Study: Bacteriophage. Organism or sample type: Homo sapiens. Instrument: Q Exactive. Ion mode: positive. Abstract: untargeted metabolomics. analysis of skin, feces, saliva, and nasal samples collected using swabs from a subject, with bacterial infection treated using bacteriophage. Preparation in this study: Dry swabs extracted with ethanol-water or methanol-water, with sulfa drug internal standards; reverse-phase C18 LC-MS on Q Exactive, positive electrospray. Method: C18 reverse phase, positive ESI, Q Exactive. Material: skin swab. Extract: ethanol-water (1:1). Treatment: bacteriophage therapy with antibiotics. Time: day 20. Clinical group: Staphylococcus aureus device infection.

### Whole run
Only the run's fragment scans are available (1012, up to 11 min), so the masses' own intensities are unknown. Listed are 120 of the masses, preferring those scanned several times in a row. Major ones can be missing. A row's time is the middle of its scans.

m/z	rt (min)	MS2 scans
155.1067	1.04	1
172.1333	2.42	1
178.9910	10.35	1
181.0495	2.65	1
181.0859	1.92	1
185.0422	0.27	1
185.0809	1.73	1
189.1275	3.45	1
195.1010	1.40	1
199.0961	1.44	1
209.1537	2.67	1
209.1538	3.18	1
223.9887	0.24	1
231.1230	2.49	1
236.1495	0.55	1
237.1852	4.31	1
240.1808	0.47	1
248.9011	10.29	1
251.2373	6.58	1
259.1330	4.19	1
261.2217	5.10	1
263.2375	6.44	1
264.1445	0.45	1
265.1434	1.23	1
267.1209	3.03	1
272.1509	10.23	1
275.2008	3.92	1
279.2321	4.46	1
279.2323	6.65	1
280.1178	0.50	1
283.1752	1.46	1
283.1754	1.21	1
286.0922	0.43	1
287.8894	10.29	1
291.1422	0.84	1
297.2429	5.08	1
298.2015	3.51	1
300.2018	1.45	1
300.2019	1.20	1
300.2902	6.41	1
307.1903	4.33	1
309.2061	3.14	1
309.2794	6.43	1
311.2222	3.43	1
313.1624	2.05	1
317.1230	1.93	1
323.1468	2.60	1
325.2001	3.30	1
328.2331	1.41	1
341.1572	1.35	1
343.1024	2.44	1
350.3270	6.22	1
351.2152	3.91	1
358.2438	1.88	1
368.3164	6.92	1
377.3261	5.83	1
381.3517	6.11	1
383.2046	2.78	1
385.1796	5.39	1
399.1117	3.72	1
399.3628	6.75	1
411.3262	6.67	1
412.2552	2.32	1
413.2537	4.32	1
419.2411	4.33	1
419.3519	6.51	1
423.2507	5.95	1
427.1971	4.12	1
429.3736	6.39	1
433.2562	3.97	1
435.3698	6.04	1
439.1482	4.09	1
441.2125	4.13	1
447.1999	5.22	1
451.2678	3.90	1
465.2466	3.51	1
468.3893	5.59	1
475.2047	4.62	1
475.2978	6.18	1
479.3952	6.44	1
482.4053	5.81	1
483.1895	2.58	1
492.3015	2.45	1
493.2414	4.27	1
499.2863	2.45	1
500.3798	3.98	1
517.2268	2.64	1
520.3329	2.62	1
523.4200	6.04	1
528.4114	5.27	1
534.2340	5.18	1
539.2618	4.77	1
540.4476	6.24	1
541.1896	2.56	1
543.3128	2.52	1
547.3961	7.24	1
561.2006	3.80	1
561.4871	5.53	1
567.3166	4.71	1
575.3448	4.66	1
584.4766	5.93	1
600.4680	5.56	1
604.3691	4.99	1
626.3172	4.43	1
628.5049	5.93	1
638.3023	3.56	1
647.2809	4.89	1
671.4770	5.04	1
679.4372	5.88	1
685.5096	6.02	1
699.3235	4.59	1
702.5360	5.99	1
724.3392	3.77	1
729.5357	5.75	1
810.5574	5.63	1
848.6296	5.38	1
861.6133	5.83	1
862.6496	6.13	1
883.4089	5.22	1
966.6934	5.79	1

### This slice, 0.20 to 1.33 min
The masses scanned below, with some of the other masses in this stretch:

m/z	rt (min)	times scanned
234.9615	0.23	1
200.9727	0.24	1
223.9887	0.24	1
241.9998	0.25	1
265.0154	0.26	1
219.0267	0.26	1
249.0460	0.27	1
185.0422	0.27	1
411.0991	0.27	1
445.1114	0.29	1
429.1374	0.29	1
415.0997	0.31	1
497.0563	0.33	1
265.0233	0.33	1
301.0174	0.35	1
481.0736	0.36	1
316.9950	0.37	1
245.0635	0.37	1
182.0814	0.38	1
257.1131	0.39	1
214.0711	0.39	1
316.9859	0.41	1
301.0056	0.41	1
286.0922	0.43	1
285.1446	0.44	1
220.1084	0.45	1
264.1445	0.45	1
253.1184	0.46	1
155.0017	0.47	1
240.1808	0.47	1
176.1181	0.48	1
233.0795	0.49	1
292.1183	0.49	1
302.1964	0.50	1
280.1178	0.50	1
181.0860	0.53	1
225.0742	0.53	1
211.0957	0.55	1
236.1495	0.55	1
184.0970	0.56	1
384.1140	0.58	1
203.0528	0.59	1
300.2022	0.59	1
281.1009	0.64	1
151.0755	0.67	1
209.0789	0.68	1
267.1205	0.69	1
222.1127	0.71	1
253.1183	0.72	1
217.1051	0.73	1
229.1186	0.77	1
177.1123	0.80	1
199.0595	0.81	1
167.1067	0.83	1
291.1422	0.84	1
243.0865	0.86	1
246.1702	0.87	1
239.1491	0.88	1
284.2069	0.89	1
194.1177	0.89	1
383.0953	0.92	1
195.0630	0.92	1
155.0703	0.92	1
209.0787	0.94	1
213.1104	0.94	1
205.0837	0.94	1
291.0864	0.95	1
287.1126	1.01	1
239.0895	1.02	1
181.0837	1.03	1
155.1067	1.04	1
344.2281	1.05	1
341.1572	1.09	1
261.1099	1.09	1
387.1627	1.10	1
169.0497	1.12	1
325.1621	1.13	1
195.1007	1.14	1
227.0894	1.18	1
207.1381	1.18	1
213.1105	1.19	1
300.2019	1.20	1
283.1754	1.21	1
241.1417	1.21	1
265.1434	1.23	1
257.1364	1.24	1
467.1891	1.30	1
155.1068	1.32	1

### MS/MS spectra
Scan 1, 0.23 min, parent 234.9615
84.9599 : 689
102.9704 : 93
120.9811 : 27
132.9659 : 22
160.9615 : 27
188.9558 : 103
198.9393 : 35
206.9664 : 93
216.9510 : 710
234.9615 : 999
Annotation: Reads as inorganic or metal-containing ion.

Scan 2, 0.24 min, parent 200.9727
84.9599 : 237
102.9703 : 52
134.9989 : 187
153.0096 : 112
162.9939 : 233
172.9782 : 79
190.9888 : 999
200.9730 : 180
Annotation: Likely calcium adduct ion: CaC8H3NO3+.

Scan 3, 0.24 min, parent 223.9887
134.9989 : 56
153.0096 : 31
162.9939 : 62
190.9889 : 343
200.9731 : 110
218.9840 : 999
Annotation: Reads as metal adduct ion.

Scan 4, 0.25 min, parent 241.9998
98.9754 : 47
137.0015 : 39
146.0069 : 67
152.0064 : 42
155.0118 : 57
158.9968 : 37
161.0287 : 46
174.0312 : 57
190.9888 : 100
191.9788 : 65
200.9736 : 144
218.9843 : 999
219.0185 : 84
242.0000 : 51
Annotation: Reads as inorganic or metal-containing ion.

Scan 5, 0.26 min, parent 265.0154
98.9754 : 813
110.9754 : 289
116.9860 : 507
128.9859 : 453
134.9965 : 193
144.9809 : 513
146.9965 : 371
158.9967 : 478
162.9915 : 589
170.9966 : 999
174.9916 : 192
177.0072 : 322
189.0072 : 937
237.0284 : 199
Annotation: Likely calcium adduct ion: CaC12H10O3Na+.

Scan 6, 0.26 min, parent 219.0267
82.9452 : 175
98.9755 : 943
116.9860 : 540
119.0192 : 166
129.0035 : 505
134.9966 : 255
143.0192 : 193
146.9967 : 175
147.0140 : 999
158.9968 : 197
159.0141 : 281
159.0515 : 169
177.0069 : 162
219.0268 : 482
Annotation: Best ion formula, uncertain: C9H8NaO5+. This ion alone may not settle the call. Some main peaks are unassigned, so the spectrum may be mixed.

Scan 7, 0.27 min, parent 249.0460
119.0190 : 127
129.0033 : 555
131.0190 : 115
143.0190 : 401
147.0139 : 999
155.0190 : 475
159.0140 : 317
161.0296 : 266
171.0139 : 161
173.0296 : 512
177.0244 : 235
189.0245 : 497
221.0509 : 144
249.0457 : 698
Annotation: Precursor loses CO to 221.0509, C2H4O2 to 189.0245.

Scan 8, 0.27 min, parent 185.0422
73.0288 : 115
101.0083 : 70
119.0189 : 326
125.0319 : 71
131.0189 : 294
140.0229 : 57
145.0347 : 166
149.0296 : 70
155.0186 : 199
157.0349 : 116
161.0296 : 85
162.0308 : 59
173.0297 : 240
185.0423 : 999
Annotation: Best ion formula, uncertain: C6H10NaO5+. This ion alone may not settle the call.

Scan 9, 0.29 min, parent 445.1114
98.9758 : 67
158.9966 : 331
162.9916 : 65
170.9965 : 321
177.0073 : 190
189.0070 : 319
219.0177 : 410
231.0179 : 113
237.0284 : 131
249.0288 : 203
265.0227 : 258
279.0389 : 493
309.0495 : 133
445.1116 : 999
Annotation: Reads as metal adduct ion.

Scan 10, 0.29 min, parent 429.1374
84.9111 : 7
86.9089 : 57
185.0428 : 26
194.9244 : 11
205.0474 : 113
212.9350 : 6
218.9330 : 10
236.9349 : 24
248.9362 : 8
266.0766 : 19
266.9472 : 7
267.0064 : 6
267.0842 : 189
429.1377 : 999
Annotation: Tentatively COc1cc(C(O)C(O)CO)cc(OC)c1OC1OC(CO)C(O)C(O)C1O or a related isomer (C17H26O11, [M+Na]+). This scan alone may not settle the call.
Peak assignments:
- 185.0428: C6H10NaO5+
- 205.0474: C9H10NaO4+
- 266.0766: C11H15NaO6+•
- 267.0842: C11H16NaO6+
- 429.1377: C17H26NaO11+ precursor

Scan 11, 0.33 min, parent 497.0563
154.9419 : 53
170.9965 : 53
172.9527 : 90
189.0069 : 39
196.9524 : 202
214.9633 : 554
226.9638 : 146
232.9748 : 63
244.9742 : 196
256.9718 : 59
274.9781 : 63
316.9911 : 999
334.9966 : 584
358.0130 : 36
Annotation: Reads as inorganic or metal-containing ion.

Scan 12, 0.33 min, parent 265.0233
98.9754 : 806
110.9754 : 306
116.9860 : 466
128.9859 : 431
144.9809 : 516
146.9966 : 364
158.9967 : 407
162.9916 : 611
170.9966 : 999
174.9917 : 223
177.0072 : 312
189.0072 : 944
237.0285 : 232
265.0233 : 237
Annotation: Likely calcium adduct ion: CaC7H13O8+.

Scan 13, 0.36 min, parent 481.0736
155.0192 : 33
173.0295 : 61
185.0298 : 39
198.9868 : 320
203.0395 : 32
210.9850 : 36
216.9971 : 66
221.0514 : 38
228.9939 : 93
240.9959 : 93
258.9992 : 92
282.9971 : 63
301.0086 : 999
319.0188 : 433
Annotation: Tentative formulas, best first: C13H23KN4O11P+, score 0.09.

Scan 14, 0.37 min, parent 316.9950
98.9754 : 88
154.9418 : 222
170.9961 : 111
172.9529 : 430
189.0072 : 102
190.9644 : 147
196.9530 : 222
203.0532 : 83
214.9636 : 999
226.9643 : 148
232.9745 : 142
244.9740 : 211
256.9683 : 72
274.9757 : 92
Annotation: Reads as inorganic or metal-containing ion.

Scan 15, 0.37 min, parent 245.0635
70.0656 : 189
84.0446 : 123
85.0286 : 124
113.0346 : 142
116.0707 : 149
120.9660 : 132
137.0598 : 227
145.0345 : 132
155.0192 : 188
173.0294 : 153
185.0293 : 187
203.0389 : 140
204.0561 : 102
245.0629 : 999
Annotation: Low-mass fragments fit 113.0346 C4H5N2O2+, 85.0286 C4H5O2+, 84.0446 C4H6NO+, 70.0656 C4H8N+. Possible markers: 84.0446 (glutamate or glutamine fragment), 70.0656 (proline immonium).

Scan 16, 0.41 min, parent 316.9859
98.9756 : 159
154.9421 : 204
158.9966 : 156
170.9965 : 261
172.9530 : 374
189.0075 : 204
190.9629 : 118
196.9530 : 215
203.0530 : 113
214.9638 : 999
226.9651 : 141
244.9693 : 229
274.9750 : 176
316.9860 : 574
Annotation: Reads as inorganic or metal-containing ion.

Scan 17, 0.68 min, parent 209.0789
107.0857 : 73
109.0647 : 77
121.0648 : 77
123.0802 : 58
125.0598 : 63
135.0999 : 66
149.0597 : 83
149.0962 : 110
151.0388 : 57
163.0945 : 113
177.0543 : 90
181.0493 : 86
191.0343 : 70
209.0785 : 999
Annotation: Best ion formula, uncertain: C9H14NaO4+. This scan alone may not settle the call.

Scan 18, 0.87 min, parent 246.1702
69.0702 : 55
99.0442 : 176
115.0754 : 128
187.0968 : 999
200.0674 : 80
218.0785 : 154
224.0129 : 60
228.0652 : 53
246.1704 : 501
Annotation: C12H24NO4+; most likely C12H24NO4 as [M]+. No structure assigned. Class: Organonitrogen compounds.
Peak assignments:
- 69.0702: C5H9+
- 99.0442: C5H7O2+
- 115.0754: C6H11O2+
- 187.0968: C9H15O4+ loss of C3H9N
- 246.1704: C12H24NO4+ precursor

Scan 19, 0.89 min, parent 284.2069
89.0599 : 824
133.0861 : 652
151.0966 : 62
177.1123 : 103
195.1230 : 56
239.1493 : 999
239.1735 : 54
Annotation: Tentatively 3,6,9,12,15-Pentaoxaheptadecan-1-ol, CCOCCOCCOCCOCCOCCO (C12H26O6, [M+NH4]+). Class: Organooxygen compounds.
Peak assignments:
- 89.0599: C4H9O2+
- 133.0861: C6H13O3+
- 151.0966: C6H15O4+
- 195.1230: C8H19O5+ loss of C4H11NO
- 239.1493: C10H23O6+ loss of C2H7N
Ranked candidates for C12H26O6 [M+NH4]+:
- 3,6,9,12,15-Pentaoxaheptadecan-1-ol, CCOCCOCCOCCOCCOCCO (54%)
- none of these (46%)

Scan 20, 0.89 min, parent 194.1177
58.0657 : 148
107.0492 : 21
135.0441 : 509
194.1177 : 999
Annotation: C11H16NO2+; most likely C11H16NO2 as [M]+. No structure assigned.
Peak assignments:
- 58.0657: C3H8N+
- 107.0492: C7H7O+ loss of C4H9NO
- 135.0441: C8H7O2+ loss of C3H9N
- 194.1177: C11H16NO2+ precursor
Ranked candidates for C11H16NO2 [M]+:
- (4-carboxyphenyl)methyl-trimethylazanium, C[N+](C)(C)Cc1ccc(C(=O)O)cc1 (52%)
- (3-carboxyphenyl)methyl-trimethylazanium, C[N+](C)(C)Cc1cccc(C(=O)O)c1 (6%)
- none of these (42%)

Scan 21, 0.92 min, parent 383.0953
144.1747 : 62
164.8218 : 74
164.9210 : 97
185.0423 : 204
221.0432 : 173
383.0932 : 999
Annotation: C15H20NaO10+; most likely C15H20O10 as [M+Na]+. No structure assigned.
Peak assignments:
- 185.0423: C6H10NaO5+
- 221.0432: C9H10NaO5+
- 383.0932: C15H20NaO10+ precursor
Ranked candidates for C15H20O10 [M+Na]+:
- COc1cc(C(=O)OC2C(O)C(O)C(O)C(O)C2O)cc(OC)c1O (14%)
- Benzoic acid + 1O, 2MeO, O-Hex, COc1cc(C(=O)OC2OC(CO)C(O)C(O)C2O)cc(OC)c1O (8%)
- Glucosyringic acid, COc1cc(C(=O)O)cc(OC)c1OC1OC(CO)C(O)C(O)C1O (7%)
- COc1cc(C(=O)O)cc(CO)c1OC1OC(CO)C(O)C(O)C1O (6%)
- COc1cc(C(=O)OC2OC(CO)C(O)C(O)C2O)cc(O)c1OC (6%)
- none of these (59%)

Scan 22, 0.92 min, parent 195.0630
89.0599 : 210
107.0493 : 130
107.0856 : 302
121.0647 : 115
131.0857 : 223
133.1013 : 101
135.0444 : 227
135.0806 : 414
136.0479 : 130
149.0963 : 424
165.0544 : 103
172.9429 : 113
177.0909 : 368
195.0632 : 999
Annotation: Best ion formula, uncertain: C8H12NaO4+.

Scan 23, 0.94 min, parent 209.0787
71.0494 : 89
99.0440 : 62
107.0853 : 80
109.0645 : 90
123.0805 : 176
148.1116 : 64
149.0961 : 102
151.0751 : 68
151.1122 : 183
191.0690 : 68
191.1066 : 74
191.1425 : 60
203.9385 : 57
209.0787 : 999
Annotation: Best ion formula, uncertain: C9H14NaO4+. This scan alone may not settle the call.
Peak assignments:
- 71.0494: C4H7O+
- 99.0440: C5H7O2+
- 107.0853: C8H11+
- 109.0645: C7H9O+
- 123.0805: C8H11O+ loss of CH3NaO3
- 151.0751: C9H11O2+
- 191.0690: C9H12NaO3+ loss of H2O
- 209.0787: C9H14NaO4+ precursor

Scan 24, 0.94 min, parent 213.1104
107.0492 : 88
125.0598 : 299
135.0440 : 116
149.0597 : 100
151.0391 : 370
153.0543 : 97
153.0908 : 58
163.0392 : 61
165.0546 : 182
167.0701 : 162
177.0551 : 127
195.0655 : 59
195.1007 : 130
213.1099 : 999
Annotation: Best ion formula, uncertain: C9H18NaO4+. This spectrum alone may not be enough to confirm it.

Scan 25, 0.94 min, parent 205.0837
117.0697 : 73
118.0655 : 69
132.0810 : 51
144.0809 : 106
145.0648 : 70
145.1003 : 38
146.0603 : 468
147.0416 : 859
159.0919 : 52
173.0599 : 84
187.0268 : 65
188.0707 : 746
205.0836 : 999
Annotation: Best ion formula, uncertain: C10H14NaO3+. This scan alone may not settle the call.

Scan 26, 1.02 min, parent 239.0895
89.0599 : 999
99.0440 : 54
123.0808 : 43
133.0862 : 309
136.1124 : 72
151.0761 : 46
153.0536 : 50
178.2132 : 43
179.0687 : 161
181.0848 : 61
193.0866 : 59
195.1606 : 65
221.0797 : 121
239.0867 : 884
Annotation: Precursor loses H2O to 221.0797, C2H4O2 to 179.0687. Low-mass fragments fit 133.0862 C6H13O3+, 99.0440 C5H7O2+, 89.0599 C4H9O2+. Possible markers: 133.0862 (polyethylene glycol unit), 89.0599 (polyethylene glycol unit).

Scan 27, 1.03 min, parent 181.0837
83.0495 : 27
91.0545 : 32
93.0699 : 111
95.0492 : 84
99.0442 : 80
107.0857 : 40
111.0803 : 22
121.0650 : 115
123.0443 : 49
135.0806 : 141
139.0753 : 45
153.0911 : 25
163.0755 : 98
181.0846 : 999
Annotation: Best ion formula, uncertain: C8H14NaO3+. This spectrum alone may not be enough to confirm it.
Peak assignments:
- 83.0495: C5H7O+ loss of C3H7NaO2
- 91.0545: C7H7+
- 93.0699: C7H9+
- 95.0492: C6H7O+
- 99.0442: C5H7O2+ loss of C3H7NaO
- 107.0857: C8H11+
- 111.0803: C7H11O+ loss of CH3NaO2
- 121.0650: C8H9O+
- 139.0753: C8H11O2+
- 181.0846: C8H14NaO3+ precursor

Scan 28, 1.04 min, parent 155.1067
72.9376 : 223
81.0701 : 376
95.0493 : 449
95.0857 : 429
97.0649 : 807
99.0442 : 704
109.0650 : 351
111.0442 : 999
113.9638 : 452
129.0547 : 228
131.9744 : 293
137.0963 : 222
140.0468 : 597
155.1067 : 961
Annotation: C9H15O2+; most likely C9H14O2 as [M+H]+. No structure assigned.
Peak assignments:
- 81.0701: C6H9+ loss of C3H6O2
- 95.0493: C6H7O+ loss of C3H8O
- 95.0857: C7H11+ loss of C2H4O2
- 97.0649: C6H9O+ loss of C3H6O
- 99.0442: C5H7O2+ loss of C4H8
- 109.0650: C7H9O+ loss of C2H6O
- 111.0442: C6H7O2+ loss of C3H8
- 137.0963: C9H13O+ loss of H2O
- 155.1067: C9H15O2+ precursor

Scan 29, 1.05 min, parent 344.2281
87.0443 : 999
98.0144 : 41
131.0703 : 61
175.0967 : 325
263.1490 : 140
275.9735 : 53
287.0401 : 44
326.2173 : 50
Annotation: Tentatively heptaethylene glycol, OCCOCCOCCOCCOCCOCCOCCO (C14H30O8, [M+NH4]+).
Peak assignments:
- 87.0443: C4H7O2+
- 131.0703: C6H11O3+
- 175.0967: C8H15O4+
- 263.1490: C12H23O6+
- 326.2173: C14H32NO7+ loss of H2O
Ranked candidates for C14H30O8 [M+NH4]+:
- heptaethylene glycol, OCCOCCOCCOCCOCCOCCOCCO (66%)
- none of these (34%)

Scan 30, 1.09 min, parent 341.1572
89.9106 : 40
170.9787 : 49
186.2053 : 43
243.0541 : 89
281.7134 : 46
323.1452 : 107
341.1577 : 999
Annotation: Best ion formula, uncertain: C15H26NaO7+. This scan alone may not settle the call.

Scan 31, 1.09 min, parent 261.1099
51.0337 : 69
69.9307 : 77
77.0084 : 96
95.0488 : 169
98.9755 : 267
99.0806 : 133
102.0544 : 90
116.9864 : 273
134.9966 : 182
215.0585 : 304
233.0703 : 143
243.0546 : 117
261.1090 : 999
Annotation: Low-mass fragments fit 99.0806 C6H11O+, 95.0488 C6H7O+.

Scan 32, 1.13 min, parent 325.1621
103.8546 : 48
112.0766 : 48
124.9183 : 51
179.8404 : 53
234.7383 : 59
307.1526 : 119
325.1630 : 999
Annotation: Best ion formula, uncertain: C15H26NaO6+. This scan alone may not settle the call.

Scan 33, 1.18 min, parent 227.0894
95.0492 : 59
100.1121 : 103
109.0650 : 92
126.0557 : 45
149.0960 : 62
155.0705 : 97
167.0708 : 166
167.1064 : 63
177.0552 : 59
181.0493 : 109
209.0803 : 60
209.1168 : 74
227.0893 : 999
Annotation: Best ion formula, uncertain: C9H16NaO5+. This scan alone may not settle the call.

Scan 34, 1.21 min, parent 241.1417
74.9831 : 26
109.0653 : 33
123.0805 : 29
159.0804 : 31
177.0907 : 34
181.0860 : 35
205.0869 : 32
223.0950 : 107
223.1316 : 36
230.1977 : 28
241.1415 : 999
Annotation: Precursor loses H2O to 223.1316. Low-mass fragments fit 123.0805 C8H11O+.

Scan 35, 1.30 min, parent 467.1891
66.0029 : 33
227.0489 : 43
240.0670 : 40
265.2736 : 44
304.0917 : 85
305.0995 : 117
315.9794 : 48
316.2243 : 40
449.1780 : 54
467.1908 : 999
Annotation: Best ion formula, uncertain: C21H32NaO10+.
Peak assignments:
- 304.0917: C14H17NaO6+•
- 305.0995: C14H18NaO6+
- 449.1780: C21H30NaO9+ loss of H2O
- 467.1908: C21H32NaO10+ precursor

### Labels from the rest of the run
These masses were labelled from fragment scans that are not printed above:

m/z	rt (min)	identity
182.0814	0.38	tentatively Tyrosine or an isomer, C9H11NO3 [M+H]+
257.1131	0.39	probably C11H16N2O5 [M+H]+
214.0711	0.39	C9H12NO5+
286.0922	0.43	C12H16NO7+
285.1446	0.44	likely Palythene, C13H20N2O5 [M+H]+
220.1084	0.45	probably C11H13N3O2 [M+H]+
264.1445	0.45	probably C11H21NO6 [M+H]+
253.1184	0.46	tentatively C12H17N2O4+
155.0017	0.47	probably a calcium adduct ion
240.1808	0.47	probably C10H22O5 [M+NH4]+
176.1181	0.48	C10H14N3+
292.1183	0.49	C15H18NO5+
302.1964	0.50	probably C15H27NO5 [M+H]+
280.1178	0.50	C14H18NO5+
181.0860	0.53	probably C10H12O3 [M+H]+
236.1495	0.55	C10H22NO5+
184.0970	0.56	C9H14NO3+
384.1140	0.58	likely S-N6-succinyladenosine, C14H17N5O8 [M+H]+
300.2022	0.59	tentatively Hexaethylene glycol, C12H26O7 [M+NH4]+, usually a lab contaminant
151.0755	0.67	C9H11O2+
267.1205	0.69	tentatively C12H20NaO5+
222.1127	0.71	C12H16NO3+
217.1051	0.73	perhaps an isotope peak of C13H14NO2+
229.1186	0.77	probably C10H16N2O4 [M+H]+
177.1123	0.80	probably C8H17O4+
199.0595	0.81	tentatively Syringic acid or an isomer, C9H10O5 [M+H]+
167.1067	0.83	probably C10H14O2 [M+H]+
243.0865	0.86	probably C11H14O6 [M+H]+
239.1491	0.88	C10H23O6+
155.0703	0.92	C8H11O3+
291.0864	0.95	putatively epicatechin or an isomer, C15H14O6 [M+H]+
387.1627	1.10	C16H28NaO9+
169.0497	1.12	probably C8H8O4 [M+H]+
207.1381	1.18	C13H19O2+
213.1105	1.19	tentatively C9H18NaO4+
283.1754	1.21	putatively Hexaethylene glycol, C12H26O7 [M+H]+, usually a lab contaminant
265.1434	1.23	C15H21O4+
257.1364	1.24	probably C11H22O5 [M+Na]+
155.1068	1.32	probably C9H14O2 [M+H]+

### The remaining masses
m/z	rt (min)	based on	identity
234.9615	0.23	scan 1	probably an inorganic or metal-containing ion
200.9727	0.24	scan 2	probably a calcium adduct ion
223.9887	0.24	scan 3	probably a metal adduct ion
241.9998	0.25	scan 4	probably an inorganic or metal-containing ion
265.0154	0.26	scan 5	probably a calcium adduct ion
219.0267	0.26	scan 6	tentatively C9H8NaO5+ (the spectrum may be mixed)
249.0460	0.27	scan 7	unassigned
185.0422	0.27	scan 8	tentatively C6H10NaO5+
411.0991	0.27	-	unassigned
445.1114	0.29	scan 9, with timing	probably [M+K]+ of the molecule that gives 429.1374 (C17H26O11)
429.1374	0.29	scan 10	tentatively COc1cc(C(O)C(O)CO)cc(OC)c1OC1OC(CO)C(O)C(O)C1O or an isomer, C17H26O11 [M+Na]+
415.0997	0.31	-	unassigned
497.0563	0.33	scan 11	probably an inorganic or metal-containing ion
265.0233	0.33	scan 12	probably a calcium adduct ion
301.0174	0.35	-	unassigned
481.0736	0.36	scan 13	unassigned
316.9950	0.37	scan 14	probably an inorganic or metal-containing ion
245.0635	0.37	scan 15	unassigned
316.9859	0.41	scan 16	probably an inorganic or metal-containing ion
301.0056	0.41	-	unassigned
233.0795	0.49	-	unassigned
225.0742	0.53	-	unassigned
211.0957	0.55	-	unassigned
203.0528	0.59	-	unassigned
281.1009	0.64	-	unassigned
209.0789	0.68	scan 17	tentatively C9H14NaO4+
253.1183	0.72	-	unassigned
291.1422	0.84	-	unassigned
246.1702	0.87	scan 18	probably C12H24NO4 [M]+
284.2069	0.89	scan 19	tentatively 3,6,9,12,15-Pentaoxaheptadecan-1-ol, C12H26O6 [M+NH4]+, usually a lab contaminant
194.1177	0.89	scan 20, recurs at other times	probably C11H16NO2 [M]+ (perhaps background, or a peak's tail)
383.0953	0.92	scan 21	probably C15H20O10 [M+Na]+
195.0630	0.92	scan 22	tentatively C8H12NaO4+
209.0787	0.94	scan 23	tentatively C9H14NaO4+
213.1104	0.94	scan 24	tentatively C9H18NaO4+
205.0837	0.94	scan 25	tentatively C10H14NaO3+
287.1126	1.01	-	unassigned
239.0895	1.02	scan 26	unassigned
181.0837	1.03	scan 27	tentatively C8H14NaO3+
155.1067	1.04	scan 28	probably C9H14O2 [M+H]+
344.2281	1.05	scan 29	tentatively heptaethylene glycol, C14H30O8 [M+NH4]+, usually a lab contaminant
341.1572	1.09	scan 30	tentatively C15H26NaO7+
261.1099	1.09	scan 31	unassigned
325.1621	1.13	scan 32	tentatively C15H26NaO6+
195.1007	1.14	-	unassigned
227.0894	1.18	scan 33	tentatively C9H16NaO5+
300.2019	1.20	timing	probably [M+NH4]+ of the molecule that gives 283.1754 (putatively Hexaethylene glycol), usually a lab contaminant
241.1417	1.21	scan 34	unassigned
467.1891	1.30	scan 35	tentatively C21H32NaO10+

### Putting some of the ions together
- At 0.29 min, 2 masses probably come from one molecule, tentatively COc1cc(C(O)C(O)CO)cc(OC)c1OC1OC(CO)C(O)C(O)C1O or an isomer (C17H26O11): 429.1374 [M+Na]+ and 445.1114 [M+K]+.
- At 1.21 min, 2 masses probably come from one molecule, putatively Hexaethylene glycol (C12H26O7), usually a lab contaminant: 283.1754 [M+H]+ and 300.2019 [M+NH4]+.